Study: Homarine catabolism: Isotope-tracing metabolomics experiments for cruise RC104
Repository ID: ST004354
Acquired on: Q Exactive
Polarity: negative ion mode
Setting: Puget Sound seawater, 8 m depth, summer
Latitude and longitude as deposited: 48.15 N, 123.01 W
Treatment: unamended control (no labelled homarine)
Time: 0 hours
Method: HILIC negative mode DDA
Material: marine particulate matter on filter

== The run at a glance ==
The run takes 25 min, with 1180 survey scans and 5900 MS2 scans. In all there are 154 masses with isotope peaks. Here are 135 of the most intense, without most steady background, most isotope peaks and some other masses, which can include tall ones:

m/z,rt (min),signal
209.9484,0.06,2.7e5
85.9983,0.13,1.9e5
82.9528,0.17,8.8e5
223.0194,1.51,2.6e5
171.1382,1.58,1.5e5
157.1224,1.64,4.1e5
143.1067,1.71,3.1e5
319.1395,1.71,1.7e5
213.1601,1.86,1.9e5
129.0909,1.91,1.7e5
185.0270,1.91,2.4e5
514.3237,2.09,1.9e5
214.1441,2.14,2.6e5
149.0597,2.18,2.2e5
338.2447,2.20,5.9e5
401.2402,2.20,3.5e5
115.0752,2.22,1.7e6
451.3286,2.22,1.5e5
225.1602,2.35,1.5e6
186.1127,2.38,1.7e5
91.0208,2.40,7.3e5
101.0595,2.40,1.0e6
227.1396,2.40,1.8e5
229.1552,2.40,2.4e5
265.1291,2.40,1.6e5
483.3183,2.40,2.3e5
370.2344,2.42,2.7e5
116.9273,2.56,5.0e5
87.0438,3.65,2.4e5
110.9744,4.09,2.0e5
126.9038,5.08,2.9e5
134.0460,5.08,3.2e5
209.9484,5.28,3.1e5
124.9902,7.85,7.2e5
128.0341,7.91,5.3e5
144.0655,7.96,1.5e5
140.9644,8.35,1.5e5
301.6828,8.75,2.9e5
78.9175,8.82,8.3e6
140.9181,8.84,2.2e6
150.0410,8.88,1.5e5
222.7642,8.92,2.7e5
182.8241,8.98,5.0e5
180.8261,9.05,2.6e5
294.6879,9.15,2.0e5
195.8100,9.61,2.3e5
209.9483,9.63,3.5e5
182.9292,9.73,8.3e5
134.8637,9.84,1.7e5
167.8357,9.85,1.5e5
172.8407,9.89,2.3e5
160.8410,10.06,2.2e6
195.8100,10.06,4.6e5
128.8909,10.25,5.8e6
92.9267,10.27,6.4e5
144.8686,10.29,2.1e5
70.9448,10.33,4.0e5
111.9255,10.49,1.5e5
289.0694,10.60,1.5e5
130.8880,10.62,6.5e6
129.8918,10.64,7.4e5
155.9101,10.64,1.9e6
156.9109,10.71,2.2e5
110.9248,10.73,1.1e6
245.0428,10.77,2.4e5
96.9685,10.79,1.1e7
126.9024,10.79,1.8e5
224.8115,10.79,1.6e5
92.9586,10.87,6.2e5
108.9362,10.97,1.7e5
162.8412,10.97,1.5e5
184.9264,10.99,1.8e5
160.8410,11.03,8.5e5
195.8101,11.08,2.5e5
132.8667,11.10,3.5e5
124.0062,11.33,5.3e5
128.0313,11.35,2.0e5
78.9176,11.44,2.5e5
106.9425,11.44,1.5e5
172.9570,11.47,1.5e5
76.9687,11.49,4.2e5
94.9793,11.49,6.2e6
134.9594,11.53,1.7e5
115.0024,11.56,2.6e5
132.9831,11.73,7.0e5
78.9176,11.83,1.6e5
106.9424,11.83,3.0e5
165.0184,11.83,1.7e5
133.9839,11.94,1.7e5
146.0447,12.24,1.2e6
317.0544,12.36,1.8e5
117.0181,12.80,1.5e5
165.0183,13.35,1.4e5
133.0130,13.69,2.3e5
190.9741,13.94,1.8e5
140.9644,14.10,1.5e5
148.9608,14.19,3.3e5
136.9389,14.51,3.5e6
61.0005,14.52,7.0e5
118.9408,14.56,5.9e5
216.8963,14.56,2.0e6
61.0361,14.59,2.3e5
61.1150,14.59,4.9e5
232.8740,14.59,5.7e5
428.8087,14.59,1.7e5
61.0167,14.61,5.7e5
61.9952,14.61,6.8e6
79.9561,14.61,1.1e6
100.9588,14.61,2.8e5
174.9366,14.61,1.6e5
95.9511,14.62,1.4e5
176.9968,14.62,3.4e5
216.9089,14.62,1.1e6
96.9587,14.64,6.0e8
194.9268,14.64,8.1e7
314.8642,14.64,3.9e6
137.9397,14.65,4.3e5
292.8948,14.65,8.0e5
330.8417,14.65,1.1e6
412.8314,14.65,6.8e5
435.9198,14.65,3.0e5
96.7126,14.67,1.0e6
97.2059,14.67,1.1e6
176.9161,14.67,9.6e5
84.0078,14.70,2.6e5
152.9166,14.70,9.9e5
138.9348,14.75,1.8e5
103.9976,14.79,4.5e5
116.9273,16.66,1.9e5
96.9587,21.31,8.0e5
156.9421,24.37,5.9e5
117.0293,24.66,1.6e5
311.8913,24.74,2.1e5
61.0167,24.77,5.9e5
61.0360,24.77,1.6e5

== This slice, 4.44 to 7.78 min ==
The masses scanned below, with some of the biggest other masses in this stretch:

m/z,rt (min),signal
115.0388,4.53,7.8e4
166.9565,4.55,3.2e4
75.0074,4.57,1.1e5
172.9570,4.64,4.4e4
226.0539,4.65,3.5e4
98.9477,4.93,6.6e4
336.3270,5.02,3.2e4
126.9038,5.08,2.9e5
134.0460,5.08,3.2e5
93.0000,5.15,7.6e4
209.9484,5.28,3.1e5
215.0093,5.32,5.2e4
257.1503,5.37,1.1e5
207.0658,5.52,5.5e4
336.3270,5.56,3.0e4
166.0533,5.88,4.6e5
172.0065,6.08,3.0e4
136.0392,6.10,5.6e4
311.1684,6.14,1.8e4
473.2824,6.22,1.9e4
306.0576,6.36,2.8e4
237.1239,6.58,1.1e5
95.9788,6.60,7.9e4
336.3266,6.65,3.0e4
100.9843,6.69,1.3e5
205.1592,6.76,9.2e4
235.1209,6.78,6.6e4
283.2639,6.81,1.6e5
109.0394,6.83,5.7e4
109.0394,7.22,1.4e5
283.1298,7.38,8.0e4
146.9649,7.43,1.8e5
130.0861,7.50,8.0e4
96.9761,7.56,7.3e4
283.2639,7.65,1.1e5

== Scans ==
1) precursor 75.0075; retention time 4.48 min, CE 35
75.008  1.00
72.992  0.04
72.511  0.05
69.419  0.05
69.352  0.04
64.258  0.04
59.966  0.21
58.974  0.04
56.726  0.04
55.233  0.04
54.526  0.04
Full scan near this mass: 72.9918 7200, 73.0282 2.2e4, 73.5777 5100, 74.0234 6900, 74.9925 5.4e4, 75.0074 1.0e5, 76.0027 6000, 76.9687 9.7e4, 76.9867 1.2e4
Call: Likely inorganic or metal-containing ion. This scan alone may not settle the call.

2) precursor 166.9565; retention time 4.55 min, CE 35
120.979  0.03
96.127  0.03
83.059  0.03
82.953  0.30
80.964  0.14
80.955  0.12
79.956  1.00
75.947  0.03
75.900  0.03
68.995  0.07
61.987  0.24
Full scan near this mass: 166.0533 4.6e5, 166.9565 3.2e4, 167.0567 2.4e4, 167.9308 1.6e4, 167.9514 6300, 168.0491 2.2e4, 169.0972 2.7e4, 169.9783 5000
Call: Likely inorganic or metal-containing ion.

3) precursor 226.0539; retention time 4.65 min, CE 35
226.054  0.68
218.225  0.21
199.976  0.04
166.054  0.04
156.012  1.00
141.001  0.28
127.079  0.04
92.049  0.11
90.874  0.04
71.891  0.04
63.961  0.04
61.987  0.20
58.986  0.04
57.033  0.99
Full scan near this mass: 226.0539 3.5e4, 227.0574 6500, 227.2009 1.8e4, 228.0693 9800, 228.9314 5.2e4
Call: The ion is C10H12NO3S-.

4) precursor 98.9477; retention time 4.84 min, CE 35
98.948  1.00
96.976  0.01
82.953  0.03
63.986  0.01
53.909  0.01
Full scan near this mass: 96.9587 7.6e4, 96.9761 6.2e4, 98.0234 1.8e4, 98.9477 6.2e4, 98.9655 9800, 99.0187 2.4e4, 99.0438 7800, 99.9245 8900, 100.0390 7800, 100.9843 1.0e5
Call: Likely inorganic or metal-containing ion.

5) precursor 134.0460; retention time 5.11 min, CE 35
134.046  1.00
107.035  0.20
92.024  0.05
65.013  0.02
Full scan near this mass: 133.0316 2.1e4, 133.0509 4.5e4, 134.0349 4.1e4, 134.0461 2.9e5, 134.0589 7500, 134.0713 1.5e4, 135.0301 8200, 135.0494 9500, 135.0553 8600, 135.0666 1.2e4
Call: The ion is C4H8NO4-. May be an in-source fragment.
Peak formulas, by exact mass: 107.035 C3H7O4-; 134.046 C4H8NO4- precursor

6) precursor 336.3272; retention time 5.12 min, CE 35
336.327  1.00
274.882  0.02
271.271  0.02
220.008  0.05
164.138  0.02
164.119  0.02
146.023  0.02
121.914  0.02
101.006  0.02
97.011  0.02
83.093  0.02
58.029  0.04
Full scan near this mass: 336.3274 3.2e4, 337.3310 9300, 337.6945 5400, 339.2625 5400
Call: Best ion formula, uncertain: C22H42NO-. This scan alone may not settle the call.

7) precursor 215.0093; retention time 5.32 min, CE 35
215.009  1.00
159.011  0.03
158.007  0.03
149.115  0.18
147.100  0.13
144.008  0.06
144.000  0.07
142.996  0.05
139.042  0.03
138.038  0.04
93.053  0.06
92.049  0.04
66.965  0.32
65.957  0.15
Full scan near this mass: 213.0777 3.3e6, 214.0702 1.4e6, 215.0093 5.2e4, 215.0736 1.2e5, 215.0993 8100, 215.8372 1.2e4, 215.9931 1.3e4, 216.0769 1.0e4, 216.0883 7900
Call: Best ion formula, uncertain: C10H3N2O4-. This spectrum alone may not be enough to confirm it. The spectrum may be mixed.

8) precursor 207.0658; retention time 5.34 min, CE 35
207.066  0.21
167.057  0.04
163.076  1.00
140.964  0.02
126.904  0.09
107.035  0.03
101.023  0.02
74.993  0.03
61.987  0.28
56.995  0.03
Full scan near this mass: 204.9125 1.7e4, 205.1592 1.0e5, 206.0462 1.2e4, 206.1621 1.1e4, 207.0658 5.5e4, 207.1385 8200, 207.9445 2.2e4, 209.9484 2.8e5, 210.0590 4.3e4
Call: Best ion formula, uncertain: C11H11O4-.

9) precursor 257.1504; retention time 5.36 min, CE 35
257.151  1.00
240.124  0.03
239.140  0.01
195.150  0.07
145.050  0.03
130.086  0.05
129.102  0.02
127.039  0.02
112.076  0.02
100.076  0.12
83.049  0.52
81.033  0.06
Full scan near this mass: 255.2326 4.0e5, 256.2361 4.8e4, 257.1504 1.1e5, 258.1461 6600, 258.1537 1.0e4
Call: Likely formula C12H22N2O4 ([M-H]-, ion C12H21N2O4-).

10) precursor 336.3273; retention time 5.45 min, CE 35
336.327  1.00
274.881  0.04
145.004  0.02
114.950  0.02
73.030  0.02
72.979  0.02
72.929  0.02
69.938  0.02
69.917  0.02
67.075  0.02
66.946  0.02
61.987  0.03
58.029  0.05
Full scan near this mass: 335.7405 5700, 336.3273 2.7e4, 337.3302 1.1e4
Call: Best ion formula, uncertain: C22H42NO-. This scan alone may not settle the call.

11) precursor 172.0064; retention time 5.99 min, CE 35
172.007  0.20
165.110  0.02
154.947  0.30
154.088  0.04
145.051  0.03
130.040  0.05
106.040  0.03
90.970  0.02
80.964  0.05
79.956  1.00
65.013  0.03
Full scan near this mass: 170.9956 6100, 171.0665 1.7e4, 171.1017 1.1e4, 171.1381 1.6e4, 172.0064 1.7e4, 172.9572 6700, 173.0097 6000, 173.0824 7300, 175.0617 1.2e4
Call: Likely inorganic or metal-containing ion.

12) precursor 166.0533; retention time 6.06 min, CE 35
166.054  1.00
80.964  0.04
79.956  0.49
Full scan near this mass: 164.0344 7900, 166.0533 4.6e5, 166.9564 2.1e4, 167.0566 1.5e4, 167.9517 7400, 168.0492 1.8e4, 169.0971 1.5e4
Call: Likely inorganic or metal-containing ion. This scan alone may not settle the call.

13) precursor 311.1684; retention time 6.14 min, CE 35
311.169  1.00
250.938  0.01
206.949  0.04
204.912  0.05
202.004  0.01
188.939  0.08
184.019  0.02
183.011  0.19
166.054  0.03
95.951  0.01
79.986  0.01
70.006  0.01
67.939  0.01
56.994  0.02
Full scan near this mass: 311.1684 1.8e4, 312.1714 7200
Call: Likely formula C17H28O3S ([M-H]-, ion C17H27O3S-).

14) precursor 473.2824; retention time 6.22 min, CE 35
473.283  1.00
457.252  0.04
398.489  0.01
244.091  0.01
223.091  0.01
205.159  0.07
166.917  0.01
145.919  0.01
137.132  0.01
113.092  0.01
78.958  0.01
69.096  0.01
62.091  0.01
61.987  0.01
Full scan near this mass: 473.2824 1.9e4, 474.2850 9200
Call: Best ion formula, uncertain: C28H42O4P-. This spectrum alone may not be enough to confirm it.
Peak formulas, by exact mass: 205.159 C14H21O-; 457.252 C27H38O4P-; 473.283 C28H42O4P- precursor

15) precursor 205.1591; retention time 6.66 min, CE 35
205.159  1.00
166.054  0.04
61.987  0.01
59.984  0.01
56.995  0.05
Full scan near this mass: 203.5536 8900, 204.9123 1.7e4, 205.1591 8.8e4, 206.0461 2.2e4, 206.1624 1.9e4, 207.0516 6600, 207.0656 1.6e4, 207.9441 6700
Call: Best ion formula, uncertain: C14H21O-. This scan alone may not settle the call.

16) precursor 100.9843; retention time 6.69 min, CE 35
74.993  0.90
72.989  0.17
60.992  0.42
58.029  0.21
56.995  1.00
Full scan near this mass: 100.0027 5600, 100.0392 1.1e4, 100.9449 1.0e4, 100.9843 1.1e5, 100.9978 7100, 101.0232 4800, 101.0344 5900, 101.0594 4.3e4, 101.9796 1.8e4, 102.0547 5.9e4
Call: Losses from the precursor: CO to 72.989, CO2 to 56.995. No confident formula. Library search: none.

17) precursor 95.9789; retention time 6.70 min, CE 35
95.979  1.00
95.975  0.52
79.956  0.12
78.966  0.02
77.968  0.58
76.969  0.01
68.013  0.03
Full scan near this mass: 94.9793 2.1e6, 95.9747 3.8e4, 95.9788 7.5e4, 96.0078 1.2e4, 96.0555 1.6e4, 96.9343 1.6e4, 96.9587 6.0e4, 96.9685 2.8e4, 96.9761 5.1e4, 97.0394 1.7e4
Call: Likely inorganic or metal-containing ion.

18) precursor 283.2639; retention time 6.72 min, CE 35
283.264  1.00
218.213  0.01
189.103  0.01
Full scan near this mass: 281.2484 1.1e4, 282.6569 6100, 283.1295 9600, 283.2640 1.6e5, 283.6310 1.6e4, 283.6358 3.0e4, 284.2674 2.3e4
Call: The ion is C18H35O2-. This scan alone may not settle the call.

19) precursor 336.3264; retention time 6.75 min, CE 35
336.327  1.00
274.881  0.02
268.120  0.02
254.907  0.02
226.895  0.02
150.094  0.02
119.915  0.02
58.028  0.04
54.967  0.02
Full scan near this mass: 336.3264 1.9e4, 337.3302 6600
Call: Best ion formula, uncertain: C22H42NO-. This scan alone may not settle the call.

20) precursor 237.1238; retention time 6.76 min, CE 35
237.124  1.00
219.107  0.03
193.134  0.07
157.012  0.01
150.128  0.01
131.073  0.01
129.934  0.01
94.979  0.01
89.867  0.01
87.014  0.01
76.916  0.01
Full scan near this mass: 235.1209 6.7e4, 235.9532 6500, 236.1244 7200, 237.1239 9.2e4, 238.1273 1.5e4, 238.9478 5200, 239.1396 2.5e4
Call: The ion is C12H17N2O3-. This scan alone may not settle the call.

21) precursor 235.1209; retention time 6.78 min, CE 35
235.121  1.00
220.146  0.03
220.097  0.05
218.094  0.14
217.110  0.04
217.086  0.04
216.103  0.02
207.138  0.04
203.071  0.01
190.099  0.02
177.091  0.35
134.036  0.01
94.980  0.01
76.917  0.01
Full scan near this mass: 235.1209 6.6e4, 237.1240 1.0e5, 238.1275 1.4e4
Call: Losses from the precursor: NH3 to 218.094, H2O to 217.110. No confident formula. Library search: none.

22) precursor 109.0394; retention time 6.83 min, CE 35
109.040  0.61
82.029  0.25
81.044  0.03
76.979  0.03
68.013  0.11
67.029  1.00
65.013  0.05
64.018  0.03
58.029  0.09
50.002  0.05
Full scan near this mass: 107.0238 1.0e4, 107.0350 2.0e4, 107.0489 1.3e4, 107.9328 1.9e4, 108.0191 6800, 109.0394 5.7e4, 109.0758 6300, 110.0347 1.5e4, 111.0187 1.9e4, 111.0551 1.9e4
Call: Losses from the precursor: HCN to 82.029, C2H2O to 67.029. No confident formula. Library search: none.

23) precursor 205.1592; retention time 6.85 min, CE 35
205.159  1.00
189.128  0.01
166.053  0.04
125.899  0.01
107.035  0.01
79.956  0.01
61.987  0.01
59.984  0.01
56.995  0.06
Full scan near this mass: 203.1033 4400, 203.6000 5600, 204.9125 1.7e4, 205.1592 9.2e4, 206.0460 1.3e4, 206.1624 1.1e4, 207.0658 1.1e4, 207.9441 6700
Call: Best ion formula, uncertain: C14H21O-. This scan alone may not settle the call.

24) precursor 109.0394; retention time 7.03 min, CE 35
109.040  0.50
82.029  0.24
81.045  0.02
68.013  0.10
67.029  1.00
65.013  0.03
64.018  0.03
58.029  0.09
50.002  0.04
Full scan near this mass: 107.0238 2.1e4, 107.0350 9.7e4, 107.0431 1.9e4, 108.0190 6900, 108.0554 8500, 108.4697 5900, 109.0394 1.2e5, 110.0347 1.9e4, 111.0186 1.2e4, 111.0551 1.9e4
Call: Losses from the precursor: HCN to 82.029, C2H2O to 67.029. No confident formula. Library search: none.

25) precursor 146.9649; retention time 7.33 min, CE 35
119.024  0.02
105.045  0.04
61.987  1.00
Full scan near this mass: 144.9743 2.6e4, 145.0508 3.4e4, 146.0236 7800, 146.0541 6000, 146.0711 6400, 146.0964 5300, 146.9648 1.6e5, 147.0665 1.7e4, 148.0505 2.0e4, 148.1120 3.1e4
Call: Likely inorganic or metal-containing ion. This scan alone may not settle the call.

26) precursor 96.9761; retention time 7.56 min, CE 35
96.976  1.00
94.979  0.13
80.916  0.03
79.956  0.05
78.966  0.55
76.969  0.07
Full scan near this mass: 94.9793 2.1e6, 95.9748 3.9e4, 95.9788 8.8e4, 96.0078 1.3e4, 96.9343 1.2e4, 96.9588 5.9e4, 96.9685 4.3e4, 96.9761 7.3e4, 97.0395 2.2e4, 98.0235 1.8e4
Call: Likely inorganic or metal-containing ion. The spectrum may be mixed.

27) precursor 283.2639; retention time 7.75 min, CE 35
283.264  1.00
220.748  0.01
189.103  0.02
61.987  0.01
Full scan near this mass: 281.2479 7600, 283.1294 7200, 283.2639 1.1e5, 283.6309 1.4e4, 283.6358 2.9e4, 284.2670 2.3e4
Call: The ion is C18H35O2-.

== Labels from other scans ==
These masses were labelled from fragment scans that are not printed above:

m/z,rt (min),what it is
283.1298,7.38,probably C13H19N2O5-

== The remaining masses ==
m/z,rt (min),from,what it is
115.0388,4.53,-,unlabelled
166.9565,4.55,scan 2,probably an inorganic or metal-containing ion
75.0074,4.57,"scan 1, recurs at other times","probably an inorganic or metal-containing ion (perhaps background, or a peak's tail)"
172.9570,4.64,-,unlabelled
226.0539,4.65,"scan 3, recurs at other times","probably C10H12NO3S- (perhaps background, or a peak's tail)"
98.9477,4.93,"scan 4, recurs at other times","probably an inorganic or metal-containing ion (perhaps background, or a peak's tail)"
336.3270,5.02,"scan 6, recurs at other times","tentatively C22H42NO- (perhaps background, or a peak's tail)"
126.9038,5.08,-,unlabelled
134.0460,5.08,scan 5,probably C4H8NO4-
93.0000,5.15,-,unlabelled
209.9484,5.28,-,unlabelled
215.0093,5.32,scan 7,tentatively C10H3N2O4- (the spectrum may be mixed)
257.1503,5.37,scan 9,probably C12H22N2O4 [M-H]-
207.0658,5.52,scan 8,tentatively C11H11O4-
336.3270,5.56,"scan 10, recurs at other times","tentatively C22H42NO- (perhaps background, or a peak's tail)"
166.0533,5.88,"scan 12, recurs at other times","probably an inorganic or metal-containing ion (perhaps background, or a peak's tail)"
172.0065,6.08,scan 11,probably an inorganic or metal-containing ion
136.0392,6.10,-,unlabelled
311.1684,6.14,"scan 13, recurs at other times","probably C17H28O3S [M-H]- (perhaps background, or a peak's tail)"
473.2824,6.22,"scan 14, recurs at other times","tentatively C28H42O4P- (perhaps background, or a peak's tail)"
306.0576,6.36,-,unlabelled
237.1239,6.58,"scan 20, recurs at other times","probably C12H17N2O3- (perhaps background, or a peak's tail)"
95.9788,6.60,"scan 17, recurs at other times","probably an inorganic or metal-containing ion (perhaps background, or a peak's tail)"
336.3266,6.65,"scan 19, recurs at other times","tentatively C22H42NO- (perhaps background, or a peak's tail)"
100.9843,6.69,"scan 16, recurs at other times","unlabelled (perhaps background, or a peak's tail)"
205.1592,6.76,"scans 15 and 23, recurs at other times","tentatively C14H21O- (perhaps background, or a peak's tail)"
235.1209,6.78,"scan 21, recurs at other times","unlabelled (perhaps background, or a peak's tail)"
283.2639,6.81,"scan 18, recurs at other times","probably C18H35O2- (perhaps background, or a peak's tail)"
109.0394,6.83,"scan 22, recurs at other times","unlabelled (perhaps background, or a peak's tail)"
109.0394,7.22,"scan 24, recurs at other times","unlabelled (perhaps background, or a peak's tail)"
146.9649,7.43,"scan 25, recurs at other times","probably an inorganic or metal-containing ion (perhaps background, or a peak's tail)"
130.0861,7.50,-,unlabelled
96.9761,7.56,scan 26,probably an inorganic or metal-containing ion
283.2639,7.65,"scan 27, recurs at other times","probably C18H35O2- (perhaps background, or a peak's tail)"